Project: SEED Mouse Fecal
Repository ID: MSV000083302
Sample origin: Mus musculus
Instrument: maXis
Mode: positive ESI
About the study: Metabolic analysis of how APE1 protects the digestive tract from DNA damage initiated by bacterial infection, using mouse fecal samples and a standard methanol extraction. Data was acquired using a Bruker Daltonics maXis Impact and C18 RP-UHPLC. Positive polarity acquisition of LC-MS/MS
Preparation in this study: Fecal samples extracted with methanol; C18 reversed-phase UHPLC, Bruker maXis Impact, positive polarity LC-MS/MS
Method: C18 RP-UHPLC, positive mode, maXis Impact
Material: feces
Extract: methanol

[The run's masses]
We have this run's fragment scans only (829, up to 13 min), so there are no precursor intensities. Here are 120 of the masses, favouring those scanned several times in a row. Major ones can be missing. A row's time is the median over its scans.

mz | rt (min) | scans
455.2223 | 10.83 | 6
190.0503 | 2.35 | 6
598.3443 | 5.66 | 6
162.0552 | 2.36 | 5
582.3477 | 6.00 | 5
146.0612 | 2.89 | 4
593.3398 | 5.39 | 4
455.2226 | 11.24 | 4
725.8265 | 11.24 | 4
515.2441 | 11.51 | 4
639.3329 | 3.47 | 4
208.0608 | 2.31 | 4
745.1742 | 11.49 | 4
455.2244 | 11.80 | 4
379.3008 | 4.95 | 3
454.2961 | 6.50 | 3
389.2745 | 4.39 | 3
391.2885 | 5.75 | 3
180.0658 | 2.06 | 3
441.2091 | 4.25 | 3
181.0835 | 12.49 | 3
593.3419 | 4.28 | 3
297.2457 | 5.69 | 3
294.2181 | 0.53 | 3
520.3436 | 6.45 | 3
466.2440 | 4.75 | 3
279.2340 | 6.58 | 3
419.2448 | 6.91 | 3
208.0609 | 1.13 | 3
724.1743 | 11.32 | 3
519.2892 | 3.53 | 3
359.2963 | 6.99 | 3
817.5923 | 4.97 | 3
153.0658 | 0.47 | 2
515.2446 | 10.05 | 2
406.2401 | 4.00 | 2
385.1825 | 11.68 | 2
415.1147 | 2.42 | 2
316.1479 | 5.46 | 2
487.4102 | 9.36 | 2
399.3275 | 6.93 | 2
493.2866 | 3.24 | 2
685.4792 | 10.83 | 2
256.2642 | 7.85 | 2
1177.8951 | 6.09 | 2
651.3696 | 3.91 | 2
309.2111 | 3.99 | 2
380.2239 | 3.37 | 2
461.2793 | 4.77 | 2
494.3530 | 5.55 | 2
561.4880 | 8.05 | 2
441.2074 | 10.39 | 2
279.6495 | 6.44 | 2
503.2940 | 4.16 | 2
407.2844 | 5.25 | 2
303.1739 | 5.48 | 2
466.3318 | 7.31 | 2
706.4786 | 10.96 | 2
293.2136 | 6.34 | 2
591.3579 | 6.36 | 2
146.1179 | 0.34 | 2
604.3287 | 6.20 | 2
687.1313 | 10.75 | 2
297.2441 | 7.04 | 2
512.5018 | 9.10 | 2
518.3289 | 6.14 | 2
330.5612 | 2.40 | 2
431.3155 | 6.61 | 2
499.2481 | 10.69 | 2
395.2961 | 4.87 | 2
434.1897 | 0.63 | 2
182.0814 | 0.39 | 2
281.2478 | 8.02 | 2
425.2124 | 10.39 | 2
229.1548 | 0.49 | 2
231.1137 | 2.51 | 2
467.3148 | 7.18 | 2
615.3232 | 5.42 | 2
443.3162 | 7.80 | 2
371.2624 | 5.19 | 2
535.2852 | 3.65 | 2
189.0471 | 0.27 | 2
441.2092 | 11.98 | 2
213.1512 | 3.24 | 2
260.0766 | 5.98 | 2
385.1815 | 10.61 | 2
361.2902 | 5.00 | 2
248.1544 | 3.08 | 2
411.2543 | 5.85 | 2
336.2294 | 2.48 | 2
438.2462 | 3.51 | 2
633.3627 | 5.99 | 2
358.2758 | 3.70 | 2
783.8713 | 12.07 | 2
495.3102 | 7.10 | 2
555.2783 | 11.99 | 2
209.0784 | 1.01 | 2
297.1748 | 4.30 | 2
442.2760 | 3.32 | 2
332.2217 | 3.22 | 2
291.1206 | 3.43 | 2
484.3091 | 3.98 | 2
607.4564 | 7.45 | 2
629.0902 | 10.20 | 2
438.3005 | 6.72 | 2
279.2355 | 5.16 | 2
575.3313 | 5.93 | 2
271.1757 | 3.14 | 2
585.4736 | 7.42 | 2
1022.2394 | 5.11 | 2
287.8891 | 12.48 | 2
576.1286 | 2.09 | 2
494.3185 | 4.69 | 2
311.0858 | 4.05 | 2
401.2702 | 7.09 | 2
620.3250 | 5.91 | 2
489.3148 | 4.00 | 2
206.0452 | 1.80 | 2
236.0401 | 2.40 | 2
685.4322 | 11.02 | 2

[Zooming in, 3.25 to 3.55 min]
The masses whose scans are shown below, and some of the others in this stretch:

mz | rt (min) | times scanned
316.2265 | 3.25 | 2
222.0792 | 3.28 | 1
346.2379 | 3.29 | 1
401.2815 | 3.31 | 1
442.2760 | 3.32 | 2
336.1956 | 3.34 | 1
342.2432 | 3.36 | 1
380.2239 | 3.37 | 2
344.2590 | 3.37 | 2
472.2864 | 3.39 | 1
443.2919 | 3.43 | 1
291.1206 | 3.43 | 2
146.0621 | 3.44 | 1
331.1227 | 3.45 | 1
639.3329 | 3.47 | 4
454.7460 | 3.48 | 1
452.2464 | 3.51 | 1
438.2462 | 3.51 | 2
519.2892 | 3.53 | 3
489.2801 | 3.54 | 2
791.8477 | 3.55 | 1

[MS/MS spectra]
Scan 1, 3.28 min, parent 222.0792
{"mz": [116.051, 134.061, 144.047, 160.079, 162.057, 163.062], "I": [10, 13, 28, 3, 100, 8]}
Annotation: Likely formula C11H11NO4 ([M+H]+, ion C11H12NO4+). Likely class: Indoles and derivatives.
Assigned peaks:
- 116.051 = C8H6N+
- 134.061 = C8H8NO+
- 144.047 = C9H6NO+
- 162.057 = C9H8NO2+
Candidates for C11H11NO4 [M+H]+, with the chance of each:
- 3,5-dihydroxy-3-(2-oxopropyl)-1H-indol-2-one, CC(=O)CC1(O)C(=O)Nc2ccc(O)cc21 0.22
- Methyl 5-hydroxyoxindole-3-acetate, COC(=O)CC1C(=O)Nc2ccc(O)cc21 0.16
- (7-hydroxy-2-oxo-3,4-dihydro-1H-quinolin-3-yl) acetate, CC(=O)OC1Cc2ccc(O)cc2NC1=O 0.03
- something else 0.59

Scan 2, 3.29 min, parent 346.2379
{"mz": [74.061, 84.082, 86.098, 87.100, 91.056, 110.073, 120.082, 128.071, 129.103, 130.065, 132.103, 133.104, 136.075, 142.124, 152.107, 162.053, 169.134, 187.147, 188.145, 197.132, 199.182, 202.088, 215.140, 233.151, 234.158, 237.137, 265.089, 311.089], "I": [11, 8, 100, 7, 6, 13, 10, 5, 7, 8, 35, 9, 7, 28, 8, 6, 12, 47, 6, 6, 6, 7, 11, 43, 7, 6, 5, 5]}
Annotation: [M+H]+ of C16H31N3O5; a weak lead is Thr-Leu-Ile, CCC(C)C(NC(=O)C(CC(C)C)NC(=O)C(N)C(C)O)C(=O)O or something close to it. Likely class: Polypeptides.
Assigned peaks:
- 74.061 = C3H8NO+
- 84.082 = C5H10N+
- 86.098 = C5H12N+
- 91.056 = C7H7+
- 110.073 = C5H8N3+
- 120.082 = C8H10N+
- 128.071 = C6H10NO2+
- 129.103 = C6H13N2O+
- 130.065 = C9H8N+
- 132.103 = C6H14NO2+
- 136.075 = C8H10NO+
- 142.124 = C8H16NO+
- 152.107 = C9H14NO+
- 169.134 = C9H17N2O+
- 188.145 = C13H18N+
- 197.132 = C15H17+
- 199.182 = C11H23N2O+
- 215.140 = C10H19N2O3+
- 233.151 = C10H21N2O4+

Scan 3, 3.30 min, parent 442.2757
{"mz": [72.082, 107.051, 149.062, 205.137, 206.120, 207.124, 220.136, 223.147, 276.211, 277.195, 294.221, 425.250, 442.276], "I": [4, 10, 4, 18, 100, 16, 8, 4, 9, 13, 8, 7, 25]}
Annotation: Likely formula C25H35N3O4 ([M+H]+, ion C25H36N3O4+). Likely class: Phenols.
Assigned peaks:
- 72.082 = C4H10N+
- 107.051 = C7H7O+
- 149.062 = C9H9O2+
- 205.137 = C12H17N2O+
- 206.120 = C12H16NO2+
- 220.136 = C13H18NO2+
- 276.211 = C16H26N3O+
- 425.250 = C25H33N2O4+
- 442.276 = C25H36N3O4+ precursor
Candidates for C25H35N3O4 [M+H]+, with the chance of each:
- NCCCCN(CCCNC(=O)CCc1ccc(O)cc1)C(=O)CCc1ccc(O)cc1 (in silico) 0.11
- O=C(CCc1ccc(O)cc1)NCCCCNCCCNC(=O)CCc1ccc(O)cc1 (in silico) 0.05
- something else 0.84

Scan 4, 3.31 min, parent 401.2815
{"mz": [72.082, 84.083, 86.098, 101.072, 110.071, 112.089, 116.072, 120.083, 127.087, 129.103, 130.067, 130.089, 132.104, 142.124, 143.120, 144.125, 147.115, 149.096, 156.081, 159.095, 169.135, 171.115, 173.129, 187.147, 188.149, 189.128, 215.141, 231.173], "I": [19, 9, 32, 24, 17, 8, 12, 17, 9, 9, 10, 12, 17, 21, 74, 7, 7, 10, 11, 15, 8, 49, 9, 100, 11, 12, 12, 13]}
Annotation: Best ion formula, uncertain: C19H37N4O5+.
Assigned peaks:
- 72.082 = C4H10N+
- 86.098 = C5H12N+
- 101.072 = C4H9N2O+
- 110.071 = C5H8N3+
- 116.072 = C5H10NO2+
- 120.083 = C8H10N+
- 127.087 = C6H11N2O+
- 129.103 = C6H13N2O+
- 130.067 = C9H8N+
- 132.104 = C6H14NO2+
- 142.124 = C8H16NO+
- 143.120 = C7H15N2O+
- 149.096 = C10H13O+
- 156.081 = C11H10N+
- 169.135 = C9H17N2O+
- 171.115 = C8H15N2O2+
- 173.129 = C8H17N2O2+
- 187.147 = C9H19N2O2+
- 189.128 = C13H17O+
- 215.141 = C10H19N2O3+

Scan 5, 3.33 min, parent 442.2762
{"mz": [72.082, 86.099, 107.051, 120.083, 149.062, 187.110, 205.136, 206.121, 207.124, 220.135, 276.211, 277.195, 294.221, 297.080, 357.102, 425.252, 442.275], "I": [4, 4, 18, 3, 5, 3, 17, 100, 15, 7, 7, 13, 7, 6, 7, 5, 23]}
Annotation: Likely formula C25H35N3O4 ([M+H]+, ion C25H36N3O4+). Likely class: Phenols.
Assigned peaks:
- 72.082 = C4H10N+
- 86.099 = C5H12N+
- 107.051 = C7H7O+
- 205.136 = C12H17N2O+
- 206.121 = C12H16NO2+
- 220.135 = C13H18NO2+
- 276.211 = C16H26N3O+
- 442.275 = C25H36N3O4+ precursor
Candidates for C25H35N3O4 [M+H]+, with the chance of each:
- NCCCCN(CCCNC(=O)CCc1ccc(O)cc1)C(=O)CCc1ccc(O)cc1 (in silico) 0.11
- O=C(CCc1ccc(O)cc1)NCCCCNCCCNC(=O)CCc1ccc(O)cc1 (in silico) 0.05
- something else 0.84

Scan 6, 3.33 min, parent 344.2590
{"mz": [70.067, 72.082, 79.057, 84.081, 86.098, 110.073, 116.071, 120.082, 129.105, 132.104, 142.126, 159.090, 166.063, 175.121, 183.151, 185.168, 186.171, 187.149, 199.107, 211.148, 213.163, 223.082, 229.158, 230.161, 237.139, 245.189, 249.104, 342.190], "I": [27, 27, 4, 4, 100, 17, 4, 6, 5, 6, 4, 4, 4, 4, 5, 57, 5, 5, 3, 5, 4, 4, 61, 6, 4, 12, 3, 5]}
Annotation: Best ion formula, uncertain: C17H34N3O4+. A better scan would help confirm this.
Assigned peaks:
- 70.067 = C4H8N+
- 72.082 = C4H10N+
- 86.098 = C5H12N+
- 110.073 = C5H8N3+
- 120.082 = C8H10N+
- 132.104 = C6H14NO2+
- 183.151 = C10H19N2O+
- 185.168 = C10H21N2O+
- 187.149 = C14H19+
- 211.148 = C16H19+
- 245.189 = C12H25N2O3+
Candidates for C17H33N3O4 [M+H]+, with the chance of each:
- Leu-Val-Ile, CCC(C)C(NC(=O)C(NC(=O)C(N)CC(C)C)C(C)C)C(=O)O 0.11
- Leu-Val-Leu, CC(C)CC(N)C(=O)NC(C(=O)NC(CC(C)C)C(=O)O)C(C)C 0.05
- Val-Ile-Leu, CCC(C)C(NC(=O)C(N)C(C)C)C(=O)NC(CC(C)C)C(=O)O 0.05
- Val-Ile-Ile, CCC(C)C(NC(=O)C(NC(=O)C(N)C(C)C)C(C)CC)C(=O)O 0.04
- something else 0.75

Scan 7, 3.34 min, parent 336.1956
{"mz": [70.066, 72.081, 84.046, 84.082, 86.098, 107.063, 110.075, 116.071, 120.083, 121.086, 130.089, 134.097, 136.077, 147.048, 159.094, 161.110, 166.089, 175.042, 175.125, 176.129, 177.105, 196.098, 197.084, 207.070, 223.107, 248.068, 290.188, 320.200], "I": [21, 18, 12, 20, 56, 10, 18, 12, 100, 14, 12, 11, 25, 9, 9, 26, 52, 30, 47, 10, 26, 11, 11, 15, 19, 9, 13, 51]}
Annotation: Best ion formula, uncertain: C17H26N3O4+.
Assigned peaks:
- 70.066 = C4H8N+
- 72.081 = C4H10N+
- 84.046 = C4H6NO+
- 84.082 = C5H10N+
- 86.098 = C5H12N+
- 107.063 = C6H7N2+
- 116.071 = C5H10NO2+
- 120.083 = C8H10N+
- 134.097 = C9H12N+
- 136.077 = C8H10NO+
- 175.125 = C11H15N2+
- 177.105 = C10H13N2O+
- 196.098 = C10H14NO3+
- 197.084 = C10H13O4+
- 223.107 = C11H15N2O3+
- 290.188 = C16H24N3O2+
Candidates for C17H25N3O4 [M+H]+, with the chance of each:
- Leu-Gly-Phe, CC(C)CC(N)C(=O)NCC(=O)NC(Cc1ccccc1)C(=O)O 0.37
- Gly-Leu-Phe, CC(C)CC(NC(=O)CN)C(=O)NC(Cc1ccccc1)C(=O)O 0.08
- Ile-Gly-Phe, CCC(C)C(N)C(=O)NCC(=O)NC(Cc1ccccc1)C(=O)O 0.04
- something else 0.51

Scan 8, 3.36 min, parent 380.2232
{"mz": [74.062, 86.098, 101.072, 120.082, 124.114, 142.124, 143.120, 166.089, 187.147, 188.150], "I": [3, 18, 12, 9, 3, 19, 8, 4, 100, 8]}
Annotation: Likely formula C19H29N3O5 ([M+H]+, ion C19H30N3O5+). Likely class: Polypeptides.
Assigned peaks:
- 86.098 = C5H12N+
- 101.072 = C4H9N2O+
- 120.082 = C8H10N+
- 142.124 = C8H16NO+
- 143.120 = C7H15N2O+
- 187.147 = C9H19N2O2+
Candidates for C19H29N3O5 [M+H]+, with the chance of each:
- Thr-Ile-Phe, CCC(C)C(NC(=O)C(N)C(C)O)C(=O)NC(Cc1ccccc1)C(=O)O 0.44
- Thr-Leu-Phe, CC(C)CC(NC(=O)C(N)C(C)O)C(=O)NC(Cc1ccccc1)C(=O)O 0.07
- something else 0.49

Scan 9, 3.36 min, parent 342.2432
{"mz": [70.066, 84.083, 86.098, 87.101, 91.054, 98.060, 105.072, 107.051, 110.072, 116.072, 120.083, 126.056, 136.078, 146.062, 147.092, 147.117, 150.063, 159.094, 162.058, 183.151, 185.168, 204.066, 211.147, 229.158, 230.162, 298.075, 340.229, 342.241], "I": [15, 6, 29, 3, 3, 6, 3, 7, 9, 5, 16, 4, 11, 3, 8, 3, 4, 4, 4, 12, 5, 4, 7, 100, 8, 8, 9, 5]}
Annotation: Likely formula C17H31N3O4 ([M+H]+, ion C17H32N3O4+). A better scan would help confirm this.
Assigned peaks:
- 70.066 = C4H8N+
- 84.083 = C5H10N+
- 86.098 = C5H12N+
- 98.060 = C5H8NO+
- 107.051 = C7H7O+
- 110.072 = C5H8N3+
- 116.072 = C5H10NO2+
- 120.083 = C8H10N+
- 126.056 = C6H8NO2+
- 136.078 = C8H10NO+
- 147.092 = C9H11N2+
- 162.058 = C9H8NO2+
- 183.151 = C10H19N2O+
- 342.241 = C17H32N3O4+ precursor
Candidates for C17H31N3O4 [M+H]+, with the chance of each:
- diprotin A, CCC(C)C(N)C(=O)N1CCCC1C(=O)NC(C(=O)O)C(C)CC 0.18
- Leu-Pro-Ile, CCC(C)C(NC(=O)C1CCCN1C(=O)C(N)CC(C)C)C(=O)O 0.05
- Ile-Pro-Leu, CCC(C)C(N)C(=O)N1CCCC1C(=O)NC(CC(C)C)C(=O)O 0.03
- something else 0.74

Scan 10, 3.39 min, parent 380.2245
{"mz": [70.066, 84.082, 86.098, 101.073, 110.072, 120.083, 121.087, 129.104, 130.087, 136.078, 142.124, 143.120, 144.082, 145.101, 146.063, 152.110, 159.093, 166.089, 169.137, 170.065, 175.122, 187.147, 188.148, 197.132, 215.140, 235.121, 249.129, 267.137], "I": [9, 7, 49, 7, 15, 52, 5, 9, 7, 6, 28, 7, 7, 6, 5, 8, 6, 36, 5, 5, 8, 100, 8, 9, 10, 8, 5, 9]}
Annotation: Likely formula C19H29N3O5 ([M+H]+, ion C19H30N3O5+). A better scan would help confirm this.
Assigned peaks:
- 70.066 = C4H8N+
- 84.082 = C5H10N+
- 86.098 = C5H12N+
- 101.073 = C4H9N2O+
- 110.072 = C5H8N3+
- 120.083 = C8H10N+
- 129.104 = C6H13N2O+
- 130.087 = C6H12NO2+
- 136.078 = C8H10NO+
- 142.124 = C8H16NO+
- 143.120 = C7H15N2O+
- 144.082 = C10H10N+
- 145.101 = C11H13+
- 159.093 = C10H11N2+
- 166.089 = C9H12NO2+
- 175.122 = C11H15N2+
- 197.132 = C15H17+
- 215.140 = C10H19N2O3+
- 249.129 = C18H17O+
Candidates for C19H29N3O5 [M+H]+, with the chance of each:
- Thr-Leu-Phe, CC(C)CC(NC(=O)C(N)C(C)O)C(=O)NC(Cc1ccccc1)C(=O)O 0.19
- Thr-Ile-Phe, CCC(C)C(NC(=O)C(N)C(C)O)C(=O)NC(Cc1ccccc1)C(=O)O 0.15
- Ile-Thr-Phe, CCC(C)C(N)C(=O)NC(C(=O)NC(Cc1ccccc1)C(=O)O)C(C)O 0.04
- something else 0.62

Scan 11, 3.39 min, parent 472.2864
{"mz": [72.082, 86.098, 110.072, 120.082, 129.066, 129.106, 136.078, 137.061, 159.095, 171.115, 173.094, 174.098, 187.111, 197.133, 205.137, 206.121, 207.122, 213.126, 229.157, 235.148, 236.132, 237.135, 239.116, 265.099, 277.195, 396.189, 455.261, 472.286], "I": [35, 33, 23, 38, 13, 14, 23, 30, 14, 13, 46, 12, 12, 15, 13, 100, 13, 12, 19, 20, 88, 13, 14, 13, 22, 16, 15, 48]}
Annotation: Likely formula C26H37N3O5 ([M+H]+, ion C26H38N3O5+). A better scan would help confirm this.
Assigned peaks:
- 72.082 = C4H10N+
- 86.098 = C5H12N+
- 110.072 = C5H8N3+
- 120.082 = C8H10N+
- 129.066 = C5H9N2O2+
- 136.078 = C8H10NO+
- 137.061 = C8H9O2+
- 171.115 = C8H15N2O2+
- 173.094 = C7H13N2O3+
- 197.133 = C15H17+
- 455.261 = C26H35N2O5+
- 472.286 = C26H38N3O5+ precursor

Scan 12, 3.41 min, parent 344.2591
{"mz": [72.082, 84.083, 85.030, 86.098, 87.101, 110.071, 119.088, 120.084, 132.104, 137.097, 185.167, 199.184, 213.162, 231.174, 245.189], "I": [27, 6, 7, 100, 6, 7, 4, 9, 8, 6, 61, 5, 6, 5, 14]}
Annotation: Likely formula C17H33N3O4 ([M+H]+, ion C17H34N3O4+). Likely class: Polypeptides.
Assigned peaks:
- 72.082 = C4H10N+
- 84.083 = C5H10N+
- 85.030 = C4H5O2+
- 86.098 = C5H12N+
- 110.071 = C5H8N3+
- 132.104 = C6H14NO2+
- 137.097 = C9H13O+
- 185.167 = C10H21N2O+
- 213.162 = C11H21N2O2+
Candidates for C17H33N3O4 [M+H]+, with the chance of each:
- Val-Ile-Ile, CCC(C)C(NC(=O)C(NC(=O)C(N)C(C)C)C(C)CC)C(=O)O 0.06
- Val-Ile-Leu, CCC(C)C(NC(=O)C(N)C(C)C)C(=O)NC(CC(C)C)C(=O)O 0.04
- Val-Leu-Ile, CCC(C)C(NC(=O)C(CC(C)C)NC(=O)C(N)C(C)C)C(=O)O 0.03
- something else 0.87

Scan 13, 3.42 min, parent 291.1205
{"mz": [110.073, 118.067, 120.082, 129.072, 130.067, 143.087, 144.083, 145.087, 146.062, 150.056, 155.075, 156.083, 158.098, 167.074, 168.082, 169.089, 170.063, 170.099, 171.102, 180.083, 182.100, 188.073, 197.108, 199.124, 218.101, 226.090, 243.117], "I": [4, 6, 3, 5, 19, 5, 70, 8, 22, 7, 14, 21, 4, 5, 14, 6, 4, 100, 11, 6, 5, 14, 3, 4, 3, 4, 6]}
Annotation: Likely formula C15H18N2O2S ([M+H]+, ion C15H19N2O2S+).
Assigned peaks:
- 118.067 = C8H8N+
- 129.072 = C10H9+
- 130.067 = C9H8N+
- 143.087 = C11H11+
- 144.083 = C10H10N+
- 150.056 = C8H8NO2+
- 156.083 = C11H10N+
- 158.098 = C11H12N+
- 168.082 = C12H10N+
- 170.063 = C8H12NOS+
- 182.100 = C10H16NS+
- 199.124 = C13H15N2+
Candidates for C15H18N2O2S [M+H]+, with the chance of each:
- CSCCC1NC(C(=O)O)Cc2c1[nH]c1ccccc21 (in silico) 0.18
- something else 0.82

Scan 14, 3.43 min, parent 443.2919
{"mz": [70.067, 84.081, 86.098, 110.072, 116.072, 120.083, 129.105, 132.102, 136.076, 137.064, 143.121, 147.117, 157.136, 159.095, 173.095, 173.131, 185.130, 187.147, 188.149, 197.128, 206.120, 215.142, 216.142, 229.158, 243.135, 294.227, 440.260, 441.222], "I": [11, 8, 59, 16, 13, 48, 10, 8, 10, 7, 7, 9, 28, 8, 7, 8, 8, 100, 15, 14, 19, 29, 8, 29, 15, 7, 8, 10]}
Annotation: Best ion formula, uncertain: C21H39N4O6+. A better scan would help confirm this.
Assigned peaks:
- 70.067 = C4H8N+
- 84.081 = C5H10N+
- 86.098 = C5H12N+
- 110.072 = C5H8N3+
- 116.072 = C5H10NO2+
- 120.083 = C8H10N+
- 132.102 = C6H14NO2+
- 136.076 = C8H10NO+
- 147.117 = C11H15+
- 157.136 = C8H17N2O+
- 173.131 = C8H17N2O2+
- 185.130 = C9H17N2O2+
- 187.147 = C9H19N2O2+
- 197.128 = C10H17N2O2+
- 206.120 = C12H16NO2+
- 243.135 = C11H19N2O4+
- 294.227 = C14H32NO5+

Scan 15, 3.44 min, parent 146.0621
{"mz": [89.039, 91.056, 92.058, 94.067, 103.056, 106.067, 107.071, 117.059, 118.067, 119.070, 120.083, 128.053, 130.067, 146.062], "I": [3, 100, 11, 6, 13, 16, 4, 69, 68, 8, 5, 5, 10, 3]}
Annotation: Best ion formula, uncertain: C9H8NO+. A better scan would help confirm this.
Assigned peaks:
- 91.056 = C7H7+
- 103.056 = C8H7+
- 118.067 = C8H8N+
- 146.062 = C9H8NO+ precursor

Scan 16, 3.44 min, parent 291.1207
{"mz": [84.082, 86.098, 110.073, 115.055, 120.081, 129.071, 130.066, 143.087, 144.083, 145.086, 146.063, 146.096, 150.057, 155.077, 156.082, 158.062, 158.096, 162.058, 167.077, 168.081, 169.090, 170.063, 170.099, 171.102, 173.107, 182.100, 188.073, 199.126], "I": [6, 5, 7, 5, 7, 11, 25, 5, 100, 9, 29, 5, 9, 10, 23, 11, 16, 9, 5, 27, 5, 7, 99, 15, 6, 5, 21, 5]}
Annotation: Likely formula C15H18N2O2S ([M+H]+, ion C15H19N2O2S+).
Assigned peaks:
- 84.082 = C5H10N+
- 86.098 = C5H12N+
- 115.055 = C9H7+
- 120.081 = C8H10N+
- 129.071 = C10H9+
- 130.066 = C9H8N+
- 143.087 = C11H11+
- 146.063 = C6H12NOS+
- 146.096 = C10H12N+
- 156.082 = C11H10N+
- 158.062 = C10H8NO+
- 158.096 = C11H12N+
- 162.058 = C6H12NO2S+
- 168.081 = C12H10N+
- 173.107 = C11H13N2+
- 182.100 = C10H16NS+
Candidates for C15H18N2O2S [M+H]+, with the chance of each:
- CSCCC1NC(C(=O)O)Cc2c1[nH]c1ccccc21 (in silico) 0.18
- something else 0.82

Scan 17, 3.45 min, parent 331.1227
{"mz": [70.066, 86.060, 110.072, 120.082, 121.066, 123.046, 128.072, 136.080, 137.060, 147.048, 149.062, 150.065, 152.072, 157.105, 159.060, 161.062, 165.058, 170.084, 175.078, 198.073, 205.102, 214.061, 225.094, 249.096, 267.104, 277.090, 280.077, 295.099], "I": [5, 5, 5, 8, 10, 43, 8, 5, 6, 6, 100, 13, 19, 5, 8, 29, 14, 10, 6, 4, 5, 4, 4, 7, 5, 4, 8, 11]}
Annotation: Best ion formula, uncertain: C18H19O6+. A better scan would help confirm this.
Assigned peaks:
- 121.066 = C8H9O+
- 123.046 = C7H7O2+
- 137.060 = C8H9O2+
- 149.062 = C9H9O2+
- 161.062 = C10H9O2+
- 175.078 = C11H11O2+
- 205.102 = C16H13+
- 225.094 = C15H13O2+
- 267.104 = C17H15O3+
- 277.090 = C18H13O3+
- 295.099 = C18H15O4+

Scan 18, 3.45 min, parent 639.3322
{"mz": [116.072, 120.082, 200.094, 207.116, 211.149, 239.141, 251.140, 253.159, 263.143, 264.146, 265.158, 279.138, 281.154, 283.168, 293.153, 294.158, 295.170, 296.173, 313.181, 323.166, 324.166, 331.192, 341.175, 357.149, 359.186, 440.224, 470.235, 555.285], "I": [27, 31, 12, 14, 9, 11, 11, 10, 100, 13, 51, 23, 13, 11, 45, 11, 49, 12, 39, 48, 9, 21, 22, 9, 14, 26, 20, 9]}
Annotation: Best ion formula, uncertain: C30H47N4O11+.
Assigned peaks:
- 116.072 = C5H10NO2+
- 120.082 = C8H10N+
- 200.094 = C9H14NO4+
- 207.116 = C16H15+
- 211.149 = C16H19+
- 251.140 = C13H19N2O3+
- 253.159 = C18H21O+
- 313.181 = C20H25O3+
- 323.166 = C21H23O3+
- 440.224 = C17H34N3O10+
- 470.235 = C18H36N3O11+
Candidates for C30H46N4O11 [M+H]+, with the chance of each:
- CC(C)CC(NC(=O)C(NCC(=O)C(O)C(O)C(O)CO)C(C)O)C(=O)NC(Cc1ccccc1)C(=O)N1CCCC1C(=O)O (in silico) 0.14
- something else 0.86

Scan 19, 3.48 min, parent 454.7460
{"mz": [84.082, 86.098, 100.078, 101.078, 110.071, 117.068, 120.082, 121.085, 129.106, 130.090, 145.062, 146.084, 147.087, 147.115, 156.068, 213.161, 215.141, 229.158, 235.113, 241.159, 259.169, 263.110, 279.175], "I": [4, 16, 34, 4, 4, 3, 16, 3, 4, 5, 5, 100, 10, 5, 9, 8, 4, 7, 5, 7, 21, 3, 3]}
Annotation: Small ions: 100.078 C5H10NO+, 86.098 C5H12N+. Commonly read as 86.098 (leucine or isoleucine immonium), though other structures fit.

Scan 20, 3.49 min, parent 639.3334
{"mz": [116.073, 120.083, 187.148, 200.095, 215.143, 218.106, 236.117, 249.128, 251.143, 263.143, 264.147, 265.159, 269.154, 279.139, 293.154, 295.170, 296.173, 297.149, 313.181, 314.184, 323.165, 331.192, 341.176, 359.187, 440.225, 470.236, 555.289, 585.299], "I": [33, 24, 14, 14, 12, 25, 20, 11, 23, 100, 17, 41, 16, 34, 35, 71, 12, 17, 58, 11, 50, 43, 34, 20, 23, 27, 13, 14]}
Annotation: Likely formula C30H46N4O11 ([M+H]+, ion C30H47N4O11+). A better scan would help confirm this.
Assigned peaks:
- 116.073 = C5H10NO2+
- 120.083 = C8H10N+
- 187.148 = C14H19+
- 249.128 = C18H17O+
- 269.154 = C18H21O2+
- 279.139 = C19H19O2+
- 295.170 = C20H23O2+
Candidates for C30H46N4O11 [M+H]+, with the chance of each:
- CC(C)CC(NC(=O)C(NCC(=O)C(O)C(O)C(O)CO)C(C)O)C(=O)NC(Cc1ccccc1)C(=O)N1CCCC1C(=O)O (in silico) 0.06
- CCC(C)C(NC(=O)C(NCC(=O)C(O)C(O)C(O)CO)C(C)O)C(=O)NC(Cc1ccccc1)C(=O)N1CCCC1C(=O)O (in silico) 0.05
- something else 0.89

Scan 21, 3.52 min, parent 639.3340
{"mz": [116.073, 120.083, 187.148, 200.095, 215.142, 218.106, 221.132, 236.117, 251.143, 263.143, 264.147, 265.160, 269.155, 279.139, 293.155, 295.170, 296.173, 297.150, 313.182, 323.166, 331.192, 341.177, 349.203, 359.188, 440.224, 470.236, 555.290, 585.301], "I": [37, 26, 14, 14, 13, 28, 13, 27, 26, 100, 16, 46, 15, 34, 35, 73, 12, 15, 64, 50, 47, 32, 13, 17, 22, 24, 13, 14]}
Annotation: Likely formula C30H46N4O11 ([M+H]+, ion C30H47N4O11+). A better scan would help confirm this.
Assigned peaks:
- 116.073 = C5H10NO2+
- 120.083 = C8H10N+
- 187.148 = C14H19+
- 221.132 = C17H17+
- 251.143 = C18H19O+
- 263.143 = C19H19O+
- 265.160 = C19H21O+
- 269.155 = C18H21O2+
- 293.155 = C20H21O2+
- 295.170 = C20H23O2+
- 297.150 = C19H21O3+
- 313.182 = C20H25O3+
- 323.166 = C21H23O3+
- 359.188 = C21H27O5+
- 440.224 = C17H34N3O10+
Candidates for C30H46N4O11 [M+H]+, with the chance of each:
- CC(C)CC(NC(=O)C(NCC(=O)C(O)C(O)C(O)CO)C(C)O)C(=O)NC(Cc1ccccc1)C(=O)N1CCCC1C(=O)O (in silico) 0.07
- CCC(C)C(NC(=O)C(NCC(=O)C(O)C(O)C(O)CO)C(C)O)C(=O)NC(Cc1ccccc1)C(=O)N1CCCC1C(=O)O (in silico) 0.06
- something else 0.87

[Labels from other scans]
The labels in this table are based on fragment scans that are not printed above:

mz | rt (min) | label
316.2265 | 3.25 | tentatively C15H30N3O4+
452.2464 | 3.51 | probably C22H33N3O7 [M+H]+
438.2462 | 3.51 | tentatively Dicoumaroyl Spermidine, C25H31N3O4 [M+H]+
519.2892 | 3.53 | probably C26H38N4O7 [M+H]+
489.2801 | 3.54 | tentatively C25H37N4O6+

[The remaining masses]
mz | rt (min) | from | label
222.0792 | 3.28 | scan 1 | probably C11H11NO4 [M+H]+
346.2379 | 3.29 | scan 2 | tentatively Thr-Leu-Ile or an isomer, C16H31N3O5 [M+H]+
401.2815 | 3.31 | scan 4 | tentatively C19H37N4O5+
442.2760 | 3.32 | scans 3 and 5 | probably C25H35N3O4 [M+H]+
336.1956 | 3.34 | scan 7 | tentatively C17H26N3O4+
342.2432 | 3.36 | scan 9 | probably C17H31N3O4 [M+H]+
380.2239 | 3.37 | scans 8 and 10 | probably C19H29N3O5 [M+H]+
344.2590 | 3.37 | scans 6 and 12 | probably C17H33N3O4 [M+H]+
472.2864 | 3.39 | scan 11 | probably C26H37N3O5 [M+H]+
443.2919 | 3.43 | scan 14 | tentatively C21H39N4O6+
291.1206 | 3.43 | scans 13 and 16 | probably C15H18N2O2S [M+H]+
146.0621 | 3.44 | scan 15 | tentatively C9H8NO+
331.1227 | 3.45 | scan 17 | tentatively C18H19O6+
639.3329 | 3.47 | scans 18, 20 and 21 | probably C30H46N4O11 [M+H]+
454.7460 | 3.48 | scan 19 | unknown
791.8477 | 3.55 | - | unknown